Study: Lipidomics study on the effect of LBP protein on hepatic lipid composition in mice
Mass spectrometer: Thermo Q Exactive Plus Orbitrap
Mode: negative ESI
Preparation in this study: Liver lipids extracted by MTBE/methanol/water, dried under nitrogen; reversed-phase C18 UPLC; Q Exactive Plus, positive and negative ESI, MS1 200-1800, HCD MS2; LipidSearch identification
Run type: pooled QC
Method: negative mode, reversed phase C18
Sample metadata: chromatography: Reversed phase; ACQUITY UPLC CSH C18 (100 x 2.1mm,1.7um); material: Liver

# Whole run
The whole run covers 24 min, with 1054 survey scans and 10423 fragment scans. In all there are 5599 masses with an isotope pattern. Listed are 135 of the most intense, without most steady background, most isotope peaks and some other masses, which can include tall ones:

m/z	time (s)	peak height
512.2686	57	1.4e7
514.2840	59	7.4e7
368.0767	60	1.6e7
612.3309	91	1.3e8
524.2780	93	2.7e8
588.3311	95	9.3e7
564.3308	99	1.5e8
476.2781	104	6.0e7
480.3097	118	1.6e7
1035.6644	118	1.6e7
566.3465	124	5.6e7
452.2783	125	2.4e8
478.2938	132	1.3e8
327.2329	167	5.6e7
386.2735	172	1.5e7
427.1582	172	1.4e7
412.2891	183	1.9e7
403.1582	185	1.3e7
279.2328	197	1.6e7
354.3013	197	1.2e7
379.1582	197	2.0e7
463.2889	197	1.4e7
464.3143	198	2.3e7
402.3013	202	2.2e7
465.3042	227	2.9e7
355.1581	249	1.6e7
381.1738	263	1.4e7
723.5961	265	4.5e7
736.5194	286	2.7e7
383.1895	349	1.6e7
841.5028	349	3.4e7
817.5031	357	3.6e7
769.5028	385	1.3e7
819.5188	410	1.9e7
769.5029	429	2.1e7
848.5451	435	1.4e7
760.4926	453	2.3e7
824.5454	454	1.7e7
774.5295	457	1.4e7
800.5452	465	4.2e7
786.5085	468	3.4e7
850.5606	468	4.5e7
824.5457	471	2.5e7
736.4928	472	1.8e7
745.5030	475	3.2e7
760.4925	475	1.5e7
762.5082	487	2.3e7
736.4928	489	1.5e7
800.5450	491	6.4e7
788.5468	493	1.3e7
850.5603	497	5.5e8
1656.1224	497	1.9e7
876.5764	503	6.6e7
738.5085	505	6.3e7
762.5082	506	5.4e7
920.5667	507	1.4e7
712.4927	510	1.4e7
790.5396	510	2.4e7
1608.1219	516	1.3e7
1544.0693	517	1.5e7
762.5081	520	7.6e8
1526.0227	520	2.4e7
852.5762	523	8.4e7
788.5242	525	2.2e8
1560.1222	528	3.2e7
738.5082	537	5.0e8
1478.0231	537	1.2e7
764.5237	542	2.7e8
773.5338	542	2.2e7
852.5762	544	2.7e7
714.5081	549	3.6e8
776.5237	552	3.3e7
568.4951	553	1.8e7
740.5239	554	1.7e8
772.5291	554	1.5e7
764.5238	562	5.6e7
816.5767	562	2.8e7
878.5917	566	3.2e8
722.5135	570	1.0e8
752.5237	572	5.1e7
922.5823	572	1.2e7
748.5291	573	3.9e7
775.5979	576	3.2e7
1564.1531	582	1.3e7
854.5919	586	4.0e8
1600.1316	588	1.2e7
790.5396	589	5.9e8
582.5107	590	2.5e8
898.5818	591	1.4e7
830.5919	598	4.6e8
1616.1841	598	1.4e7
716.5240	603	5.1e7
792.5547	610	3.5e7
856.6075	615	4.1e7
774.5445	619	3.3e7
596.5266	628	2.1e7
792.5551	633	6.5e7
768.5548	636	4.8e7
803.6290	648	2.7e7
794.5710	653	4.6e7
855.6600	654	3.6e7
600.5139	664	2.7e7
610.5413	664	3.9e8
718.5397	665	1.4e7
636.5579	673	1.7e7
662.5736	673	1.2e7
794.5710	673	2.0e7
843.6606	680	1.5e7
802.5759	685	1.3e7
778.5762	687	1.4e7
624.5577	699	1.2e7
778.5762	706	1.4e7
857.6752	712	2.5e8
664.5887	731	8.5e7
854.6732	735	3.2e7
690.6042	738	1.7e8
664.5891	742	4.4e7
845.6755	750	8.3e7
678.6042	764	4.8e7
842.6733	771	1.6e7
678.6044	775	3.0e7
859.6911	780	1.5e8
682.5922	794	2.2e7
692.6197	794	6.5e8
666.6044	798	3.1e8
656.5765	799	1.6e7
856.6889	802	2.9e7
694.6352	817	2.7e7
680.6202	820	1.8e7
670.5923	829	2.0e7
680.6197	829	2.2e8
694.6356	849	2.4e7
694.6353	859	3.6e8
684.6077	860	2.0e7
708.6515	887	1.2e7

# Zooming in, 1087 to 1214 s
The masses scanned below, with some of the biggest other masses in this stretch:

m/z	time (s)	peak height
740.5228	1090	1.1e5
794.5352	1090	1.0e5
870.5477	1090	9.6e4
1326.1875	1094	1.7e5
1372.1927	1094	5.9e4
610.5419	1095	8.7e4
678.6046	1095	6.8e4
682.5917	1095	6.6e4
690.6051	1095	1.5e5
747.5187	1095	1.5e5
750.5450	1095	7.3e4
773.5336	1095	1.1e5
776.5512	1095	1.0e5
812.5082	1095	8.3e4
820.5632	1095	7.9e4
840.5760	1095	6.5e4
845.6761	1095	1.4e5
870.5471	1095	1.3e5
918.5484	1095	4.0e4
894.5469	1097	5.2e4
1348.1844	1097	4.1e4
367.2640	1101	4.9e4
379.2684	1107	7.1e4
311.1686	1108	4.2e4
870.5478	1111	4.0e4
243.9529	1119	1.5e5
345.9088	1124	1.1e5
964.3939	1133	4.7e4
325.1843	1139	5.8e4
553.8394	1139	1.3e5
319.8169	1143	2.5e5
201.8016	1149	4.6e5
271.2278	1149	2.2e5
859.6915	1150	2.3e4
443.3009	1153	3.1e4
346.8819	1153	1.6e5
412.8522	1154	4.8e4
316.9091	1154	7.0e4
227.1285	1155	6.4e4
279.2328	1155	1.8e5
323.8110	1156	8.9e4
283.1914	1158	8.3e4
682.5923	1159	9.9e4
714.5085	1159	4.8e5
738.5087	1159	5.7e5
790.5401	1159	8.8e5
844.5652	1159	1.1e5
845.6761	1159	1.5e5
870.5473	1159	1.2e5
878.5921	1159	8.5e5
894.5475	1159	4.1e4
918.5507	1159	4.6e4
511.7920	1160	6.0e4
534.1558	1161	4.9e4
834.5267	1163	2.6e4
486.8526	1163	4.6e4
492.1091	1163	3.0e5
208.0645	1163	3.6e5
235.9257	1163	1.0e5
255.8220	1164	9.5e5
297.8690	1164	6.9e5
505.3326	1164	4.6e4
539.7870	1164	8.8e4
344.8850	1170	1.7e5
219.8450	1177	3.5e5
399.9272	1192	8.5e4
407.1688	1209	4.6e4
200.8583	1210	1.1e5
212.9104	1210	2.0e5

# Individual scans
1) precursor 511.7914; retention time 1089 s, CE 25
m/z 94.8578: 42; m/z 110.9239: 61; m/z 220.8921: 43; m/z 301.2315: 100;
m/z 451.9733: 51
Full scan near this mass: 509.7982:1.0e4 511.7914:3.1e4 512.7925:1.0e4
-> Reads as inorganic or metal-containing ion.

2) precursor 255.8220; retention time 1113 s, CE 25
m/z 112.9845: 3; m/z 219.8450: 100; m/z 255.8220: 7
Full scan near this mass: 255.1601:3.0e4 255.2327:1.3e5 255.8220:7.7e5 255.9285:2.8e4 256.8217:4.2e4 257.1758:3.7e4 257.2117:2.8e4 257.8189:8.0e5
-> Reads as inorganic or metal-containing ion. This scan alone may not settle the call.

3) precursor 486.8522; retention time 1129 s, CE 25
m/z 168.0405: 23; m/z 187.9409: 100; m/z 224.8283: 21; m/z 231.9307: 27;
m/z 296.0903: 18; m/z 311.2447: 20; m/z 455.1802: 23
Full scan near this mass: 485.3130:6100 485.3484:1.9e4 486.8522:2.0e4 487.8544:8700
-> Reads as inorganic or metal-containing ion. This scan alone may not settle the call.

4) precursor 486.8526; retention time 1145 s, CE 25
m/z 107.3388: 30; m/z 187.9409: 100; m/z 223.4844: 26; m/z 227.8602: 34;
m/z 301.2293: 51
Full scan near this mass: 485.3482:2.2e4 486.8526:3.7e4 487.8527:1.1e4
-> Reads as inorganic or metal-containing ion. This scan alone may not settle the call.

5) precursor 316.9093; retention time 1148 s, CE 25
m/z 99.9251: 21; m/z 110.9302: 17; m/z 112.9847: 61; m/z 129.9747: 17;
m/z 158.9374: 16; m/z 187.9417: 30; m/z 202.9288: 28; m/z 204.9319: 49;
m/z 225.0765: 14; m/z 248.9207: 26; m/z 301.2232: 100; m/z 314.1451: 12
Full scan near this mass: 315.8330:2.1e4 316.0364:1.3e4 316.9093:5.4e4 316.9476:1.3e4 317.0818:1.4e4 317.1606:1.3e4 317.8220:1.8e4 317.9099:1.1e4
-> Reads as inorganic or metal-containing ion.

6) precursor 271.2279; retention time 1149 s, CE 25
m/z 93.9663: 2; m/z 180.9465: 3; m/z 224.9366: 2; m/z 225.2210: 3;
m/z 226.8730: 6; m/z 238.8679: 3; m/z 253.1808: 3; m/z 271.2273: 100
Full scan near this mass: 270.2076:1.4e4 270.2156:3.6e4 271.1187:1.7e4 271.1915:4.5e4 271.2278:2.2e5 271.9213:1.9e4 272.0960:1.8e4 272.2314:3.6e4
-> Tentative composition C16H31O3-.

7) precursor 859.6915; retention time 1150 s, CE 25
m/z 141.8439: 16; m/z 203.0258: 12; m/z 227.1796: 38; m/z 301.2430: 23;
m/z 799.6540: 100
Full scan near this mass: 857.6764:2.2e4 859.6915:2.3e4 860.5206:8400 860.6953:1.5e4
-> Composition C48H96N2O8P-; not identified further.

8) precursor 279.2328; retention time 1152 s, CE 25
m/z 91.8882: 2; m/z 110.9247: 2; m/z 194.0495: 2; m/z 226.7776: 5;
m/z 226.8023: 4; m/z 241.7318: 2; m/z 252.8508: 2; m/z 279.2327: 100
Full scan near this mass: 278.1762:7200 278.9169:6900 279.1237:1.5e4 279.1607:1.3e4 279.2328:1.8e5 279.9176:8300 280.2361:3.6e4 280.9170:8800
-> Tentative composition C18H31O2-. This scan alone may not settle the call.

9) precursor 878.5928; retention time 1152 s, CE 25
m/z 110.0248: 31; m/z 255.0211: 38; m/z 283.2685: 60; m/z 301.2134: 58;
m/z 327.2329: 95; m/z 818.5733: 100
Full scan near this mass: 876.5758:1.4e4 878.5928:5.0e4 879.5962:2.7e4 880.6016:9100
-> Fragments: 327.2329 C22H31O2-, 255.0211 C14H8O3P-. Composition C49H85NO10P-; not identified further.

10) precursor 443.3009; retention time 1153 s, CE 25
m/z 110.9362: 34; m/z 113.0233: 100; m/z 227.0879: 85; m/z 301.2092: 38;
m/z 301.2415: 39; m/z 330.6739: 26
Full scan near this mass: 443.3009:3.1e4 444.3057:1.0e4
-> Tentative composition C24H43O7-. This scan alone may not settle the call.

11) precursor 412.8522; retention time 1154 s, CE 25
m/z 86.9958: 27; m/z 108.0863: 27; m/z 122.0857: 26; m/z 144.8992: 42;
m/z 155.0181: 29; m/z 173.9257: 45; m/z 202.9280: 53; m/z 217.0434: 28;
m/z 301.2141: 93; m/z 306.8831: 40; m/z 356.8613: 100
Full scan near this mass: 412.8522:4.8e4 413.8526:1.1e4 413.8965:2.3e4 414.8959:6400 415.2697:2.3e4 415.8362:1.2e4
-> Reads as inorganic or metal-containing ion.

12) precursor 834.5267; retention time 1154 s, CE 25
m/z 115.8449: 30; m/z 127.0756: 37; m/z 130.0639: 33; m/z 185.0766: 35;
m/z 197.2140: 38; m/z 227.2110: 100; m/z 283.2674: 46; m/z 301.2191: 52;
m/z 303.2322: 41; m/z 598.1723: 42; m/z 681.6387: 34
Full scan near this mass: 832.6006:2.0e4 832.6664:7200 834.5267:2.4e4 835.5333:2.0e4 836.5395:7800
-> Tentative composition C46H77NO10P-. This scan alone may not settle the call. Much of the strong signal is not assigned to this ion.

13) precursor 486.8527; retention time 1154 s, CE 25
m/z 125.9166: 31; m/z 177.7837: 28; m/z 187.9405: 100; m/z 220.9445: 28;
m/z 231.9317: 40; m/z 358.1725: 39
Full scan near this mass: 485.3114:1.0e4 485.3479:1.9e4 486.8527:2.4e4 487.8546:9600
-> Reads as inorganic or metal-containing ion.

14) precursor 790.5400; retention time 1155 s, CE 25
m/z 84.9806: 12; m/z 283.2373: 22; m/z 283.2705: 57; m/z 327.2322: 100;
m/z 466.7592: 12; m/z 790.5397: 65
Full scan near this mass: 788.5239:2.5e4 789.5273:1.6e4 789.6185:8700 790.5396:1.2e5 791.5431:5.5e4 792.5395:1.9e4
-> Composition C45H77NO8P-; not identified further. This scan alone may not settle the call.

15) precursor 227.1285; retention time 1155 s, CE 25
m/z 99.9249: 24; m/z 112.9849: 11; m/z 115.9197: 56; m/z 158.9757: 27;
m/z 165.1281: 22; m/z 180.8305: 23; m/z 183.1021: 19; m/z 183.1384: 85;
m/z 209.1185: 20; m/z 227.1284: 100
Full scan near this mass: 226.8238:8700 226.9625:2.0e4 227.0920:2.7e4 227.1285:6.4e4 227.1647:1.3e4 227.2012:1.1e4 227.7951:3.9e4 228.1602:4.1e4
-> Assigned ions: 183.1384 C11H19O2-, 165.1281 C11H17O-. A weak lead: FA 12:2;O2, C12H20O4, [M-H]-. The spectrum may be mixed.

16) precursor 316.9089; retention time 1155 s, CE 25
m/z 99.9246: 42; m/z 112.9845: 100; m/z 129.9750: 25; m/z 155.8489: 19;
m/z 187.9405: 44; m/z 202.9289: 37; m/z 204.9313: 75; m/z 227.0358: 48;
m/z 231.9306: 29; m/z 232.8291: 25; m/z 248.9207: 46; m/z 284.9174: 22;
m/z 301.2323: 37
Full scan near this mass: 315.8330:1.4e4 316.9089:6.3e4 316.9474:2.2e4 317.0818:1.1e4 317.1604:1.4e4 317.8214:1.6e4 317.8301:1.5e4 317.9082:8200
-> Reads as inorganic or metal-containing ion.

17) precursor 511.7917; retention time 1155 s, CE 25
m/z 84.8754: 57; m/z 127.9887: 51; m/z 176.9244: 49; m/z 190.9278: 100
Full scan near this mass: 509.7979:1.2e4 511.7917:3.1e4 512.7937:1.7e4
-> Reads as inorganic or metal-containing ion.

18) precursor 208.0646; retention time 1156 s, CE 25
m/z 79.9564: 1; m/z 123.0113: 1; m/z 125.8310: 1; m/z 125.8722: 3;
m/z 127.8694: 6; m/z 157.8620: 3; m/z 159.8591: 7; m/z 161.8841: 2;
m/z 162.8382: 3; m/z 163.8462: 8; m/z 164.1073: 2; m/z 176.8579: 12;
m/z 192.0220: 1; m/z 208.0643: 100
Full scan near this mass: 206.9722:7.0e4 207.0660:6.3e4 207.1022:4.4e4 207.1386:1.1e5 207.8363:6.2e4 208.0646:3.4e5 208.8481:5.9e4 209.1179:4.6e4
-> Reads as inorganic or metal-containing ion.

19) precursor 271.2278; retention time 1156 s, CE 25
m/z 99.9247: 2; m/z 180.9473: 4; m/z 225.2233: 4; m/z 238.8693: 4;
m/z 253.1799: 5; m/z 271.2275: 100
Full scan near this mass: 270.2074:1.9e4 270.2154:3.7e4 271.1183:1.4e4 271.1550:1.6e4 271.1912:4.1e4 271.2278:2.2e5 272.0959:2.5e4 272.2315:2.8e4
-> Tentative composition C16H31O3-.

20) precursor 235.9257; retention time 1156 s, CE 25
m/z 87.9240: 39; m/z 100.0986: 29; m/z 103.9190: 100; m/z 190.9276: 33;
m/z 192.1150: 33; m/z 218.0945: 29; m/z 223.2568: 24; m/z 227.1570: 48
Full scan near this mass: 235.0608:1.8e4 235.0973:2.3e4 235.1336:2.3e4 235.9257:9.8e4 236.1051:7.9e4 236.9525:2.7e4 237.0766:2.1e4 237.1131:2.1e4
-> Reads as inorganic or metal-containing ion. This scan alone may not settle the call. The spectrum may be mixed.

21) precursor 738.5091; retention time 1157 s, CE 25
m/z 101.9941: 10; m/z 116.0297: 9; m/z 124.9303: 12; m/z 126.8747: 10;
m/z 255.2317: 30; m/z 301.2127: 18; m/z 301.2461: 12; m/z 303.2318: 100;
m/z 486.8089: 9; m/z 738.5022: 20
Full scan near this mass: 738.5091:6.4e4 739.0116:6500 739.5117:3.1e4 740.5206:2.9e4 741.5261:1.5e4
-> Ion C41H73NO8P-, likely [M-H]- of C41H74NO8P; structure open. Likely class: Glycerophospholipids. This scan alone may not settle the call.

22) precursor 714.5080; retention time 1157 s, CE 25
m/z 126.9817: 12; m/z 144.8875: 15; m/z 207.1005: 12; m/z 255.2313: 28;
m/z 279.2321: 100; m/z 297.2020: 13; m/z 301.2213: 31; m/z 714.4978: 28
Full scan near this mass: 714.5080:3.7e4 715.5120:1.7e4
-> Composition C39H73NO8P-; not identified further. This scan alone may not settle the call.

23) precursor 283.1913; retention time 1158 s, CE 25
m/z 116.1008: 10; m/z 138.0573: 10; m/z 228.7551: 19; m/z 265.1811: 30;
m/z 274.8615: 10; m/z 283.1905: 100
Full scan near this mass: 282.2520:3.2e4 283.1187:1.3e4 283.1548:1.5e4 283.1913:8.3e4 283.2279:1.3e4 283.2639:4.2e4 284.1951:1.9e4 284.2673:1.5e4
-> Tentative composition C16H27O4-. The spectrum may be mixed.

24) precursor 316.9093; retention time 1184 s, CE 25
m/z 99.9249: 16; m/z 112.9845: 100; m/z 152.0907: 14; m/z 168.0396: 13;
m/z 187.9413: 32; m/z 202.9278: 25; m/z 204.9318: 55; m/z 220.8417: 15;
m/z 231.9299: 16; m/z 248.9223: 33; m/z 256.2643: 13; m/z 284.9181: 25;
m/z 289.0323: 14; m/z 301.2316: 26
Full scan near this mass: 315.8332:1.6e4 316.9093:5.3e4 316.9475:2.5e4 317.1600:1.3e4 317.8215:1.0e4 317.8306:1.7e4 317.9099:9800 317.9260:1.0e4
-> Reads as inorganic or metal-containing ion.

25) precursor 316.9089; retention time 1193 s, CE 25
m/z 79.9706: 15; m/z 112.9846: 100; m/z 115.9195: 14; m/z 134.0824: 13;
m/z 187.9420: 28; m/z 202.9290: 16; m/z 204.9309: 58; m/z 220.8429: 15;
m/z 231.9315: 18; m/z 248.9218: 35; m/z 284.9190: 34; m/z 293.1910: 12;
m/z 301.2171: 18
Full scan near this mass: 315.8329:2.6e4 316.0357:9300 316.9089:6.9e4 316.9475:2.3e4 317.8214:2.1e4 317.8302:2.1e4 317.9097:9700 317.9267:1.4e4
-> Reads as inorganic or metal-containing ion.

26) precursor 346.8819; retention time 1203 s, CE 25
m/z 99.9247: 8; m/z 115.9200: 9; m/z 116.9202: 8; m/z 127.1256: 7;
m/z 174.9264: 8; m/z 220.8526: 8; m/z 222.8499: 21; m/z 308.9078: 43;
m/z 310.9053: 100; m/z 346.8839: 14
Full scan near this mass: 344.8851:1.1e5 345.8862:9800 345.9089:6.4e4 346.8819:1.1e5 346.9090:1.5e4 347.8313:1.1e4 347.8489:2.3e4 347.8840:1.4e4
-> Reads as inorganic or metal-containing ion.

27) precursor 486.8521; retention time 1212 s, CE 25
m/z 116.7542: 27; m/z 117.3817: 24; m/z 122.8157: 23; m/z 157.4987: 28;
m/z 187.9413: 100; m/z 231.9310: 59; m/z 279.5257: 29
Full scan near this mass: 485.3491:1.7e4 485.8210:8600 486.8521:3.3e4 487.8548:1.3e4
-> Reads as inorganic or metal-containing ion. This scan alone may not settle the call.

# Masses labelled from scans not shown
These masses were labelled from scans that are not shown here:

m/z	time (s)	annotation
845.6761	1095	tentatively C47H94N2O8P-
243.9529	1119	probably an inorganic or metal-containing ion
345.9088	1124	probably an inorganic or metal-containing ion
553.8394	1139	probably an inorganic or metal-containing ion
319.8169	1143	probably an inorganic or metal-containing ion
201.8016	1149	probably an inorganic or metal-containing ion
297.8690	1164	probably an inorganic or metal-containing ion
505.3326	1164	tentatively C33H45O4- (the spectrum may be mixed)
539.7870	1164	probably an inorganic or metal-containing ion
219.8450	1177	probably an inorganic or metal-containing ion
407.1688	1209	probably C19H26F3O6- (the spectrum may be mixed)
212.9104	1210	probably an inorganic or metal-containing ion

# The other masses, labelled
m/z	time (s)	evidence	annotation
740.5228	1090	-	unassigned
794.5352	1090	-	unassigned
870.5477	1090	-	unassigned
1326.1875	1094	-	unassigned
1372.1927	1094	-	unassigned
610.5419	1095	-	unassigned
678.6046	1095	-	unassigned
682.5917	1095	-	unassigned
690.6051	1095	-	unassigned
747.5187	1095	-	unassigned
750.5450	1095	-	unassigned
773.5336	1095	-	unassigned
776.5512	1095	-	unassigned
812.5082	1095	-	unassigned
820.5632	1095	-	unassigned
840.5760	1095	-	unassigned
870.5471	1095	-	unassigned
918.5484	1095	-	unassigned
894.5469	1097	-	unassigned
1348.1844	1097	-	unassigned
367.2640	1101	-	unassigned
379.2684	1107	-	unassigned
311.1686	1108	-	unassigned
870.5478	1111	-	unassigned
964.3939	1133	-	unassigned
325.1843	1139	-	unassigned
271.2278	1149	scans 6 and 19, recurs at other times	tentatively C16H31O3- (perhaps background, or a peak's tail)
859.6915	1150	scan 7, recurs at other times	probably C48H96N2O8P- (perhaps background, or a peak's tail)
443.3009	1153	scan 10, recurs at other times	tentatively C24H43O7- (perhaps background, or a peak's tail)
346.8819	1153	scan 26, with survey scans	probably an isotope peak of 344.8850
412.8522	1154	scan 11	probably an inorganic or metal-containing ion
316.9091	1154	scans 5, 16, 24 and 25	probably an inorganic or metal-containing ion
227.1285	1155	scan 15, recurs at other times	tentatively FA 12:2;O2, C12H20O4 [M-H]- (the spectrum may be mixed) (perhaps background, or a peak's tail)
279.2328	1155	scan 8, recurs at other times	tentatively C18H31O2- (perhaps background, or a peak's tail)
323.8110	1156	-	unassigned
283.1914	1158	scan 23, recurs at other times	tentatively C16H27O4- (the spectrum may be mixed) (perhaps background, or a peak's tail)
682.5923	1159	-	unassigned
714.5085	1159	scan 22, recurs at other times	probably C39H73NO8P- (perhaps background, or a peak's tail)
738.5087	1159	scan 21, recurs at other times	probably C41H74NO8P [M-H]- (perhaps background, or a peak's tail)
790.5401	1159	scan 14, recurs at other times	probably C45H77NO8P- (perhaps background, or a peak's tail)
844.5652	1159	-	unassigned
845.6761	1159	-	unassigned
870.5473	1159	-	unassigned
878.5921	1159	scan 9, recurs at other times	probably C49H85NO10P- (perhaps background, or a peak's tail)
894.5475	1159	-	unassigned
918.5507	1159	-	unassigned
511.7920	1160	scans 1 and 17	probably an inorganic or metal-containing ion
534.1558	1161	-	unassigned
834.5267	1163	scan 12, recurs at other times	tentatively C46H77NO10P- (the spectrum may be mixed) (perhaps background, or a peak's tail)
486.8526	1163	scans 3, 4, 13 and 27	probably an inorganic or metal-containing ion
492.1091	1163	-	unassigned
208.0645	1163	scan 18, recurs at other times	probably an inorganic or metal-containing ion (perhaps background, or a peak's tail)
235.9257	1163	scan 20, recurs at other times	probably an inorganic or metal-containing ion (perhaps background, or a peak's tail)
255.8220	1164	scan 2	probably an inorganic or metal-containing ion
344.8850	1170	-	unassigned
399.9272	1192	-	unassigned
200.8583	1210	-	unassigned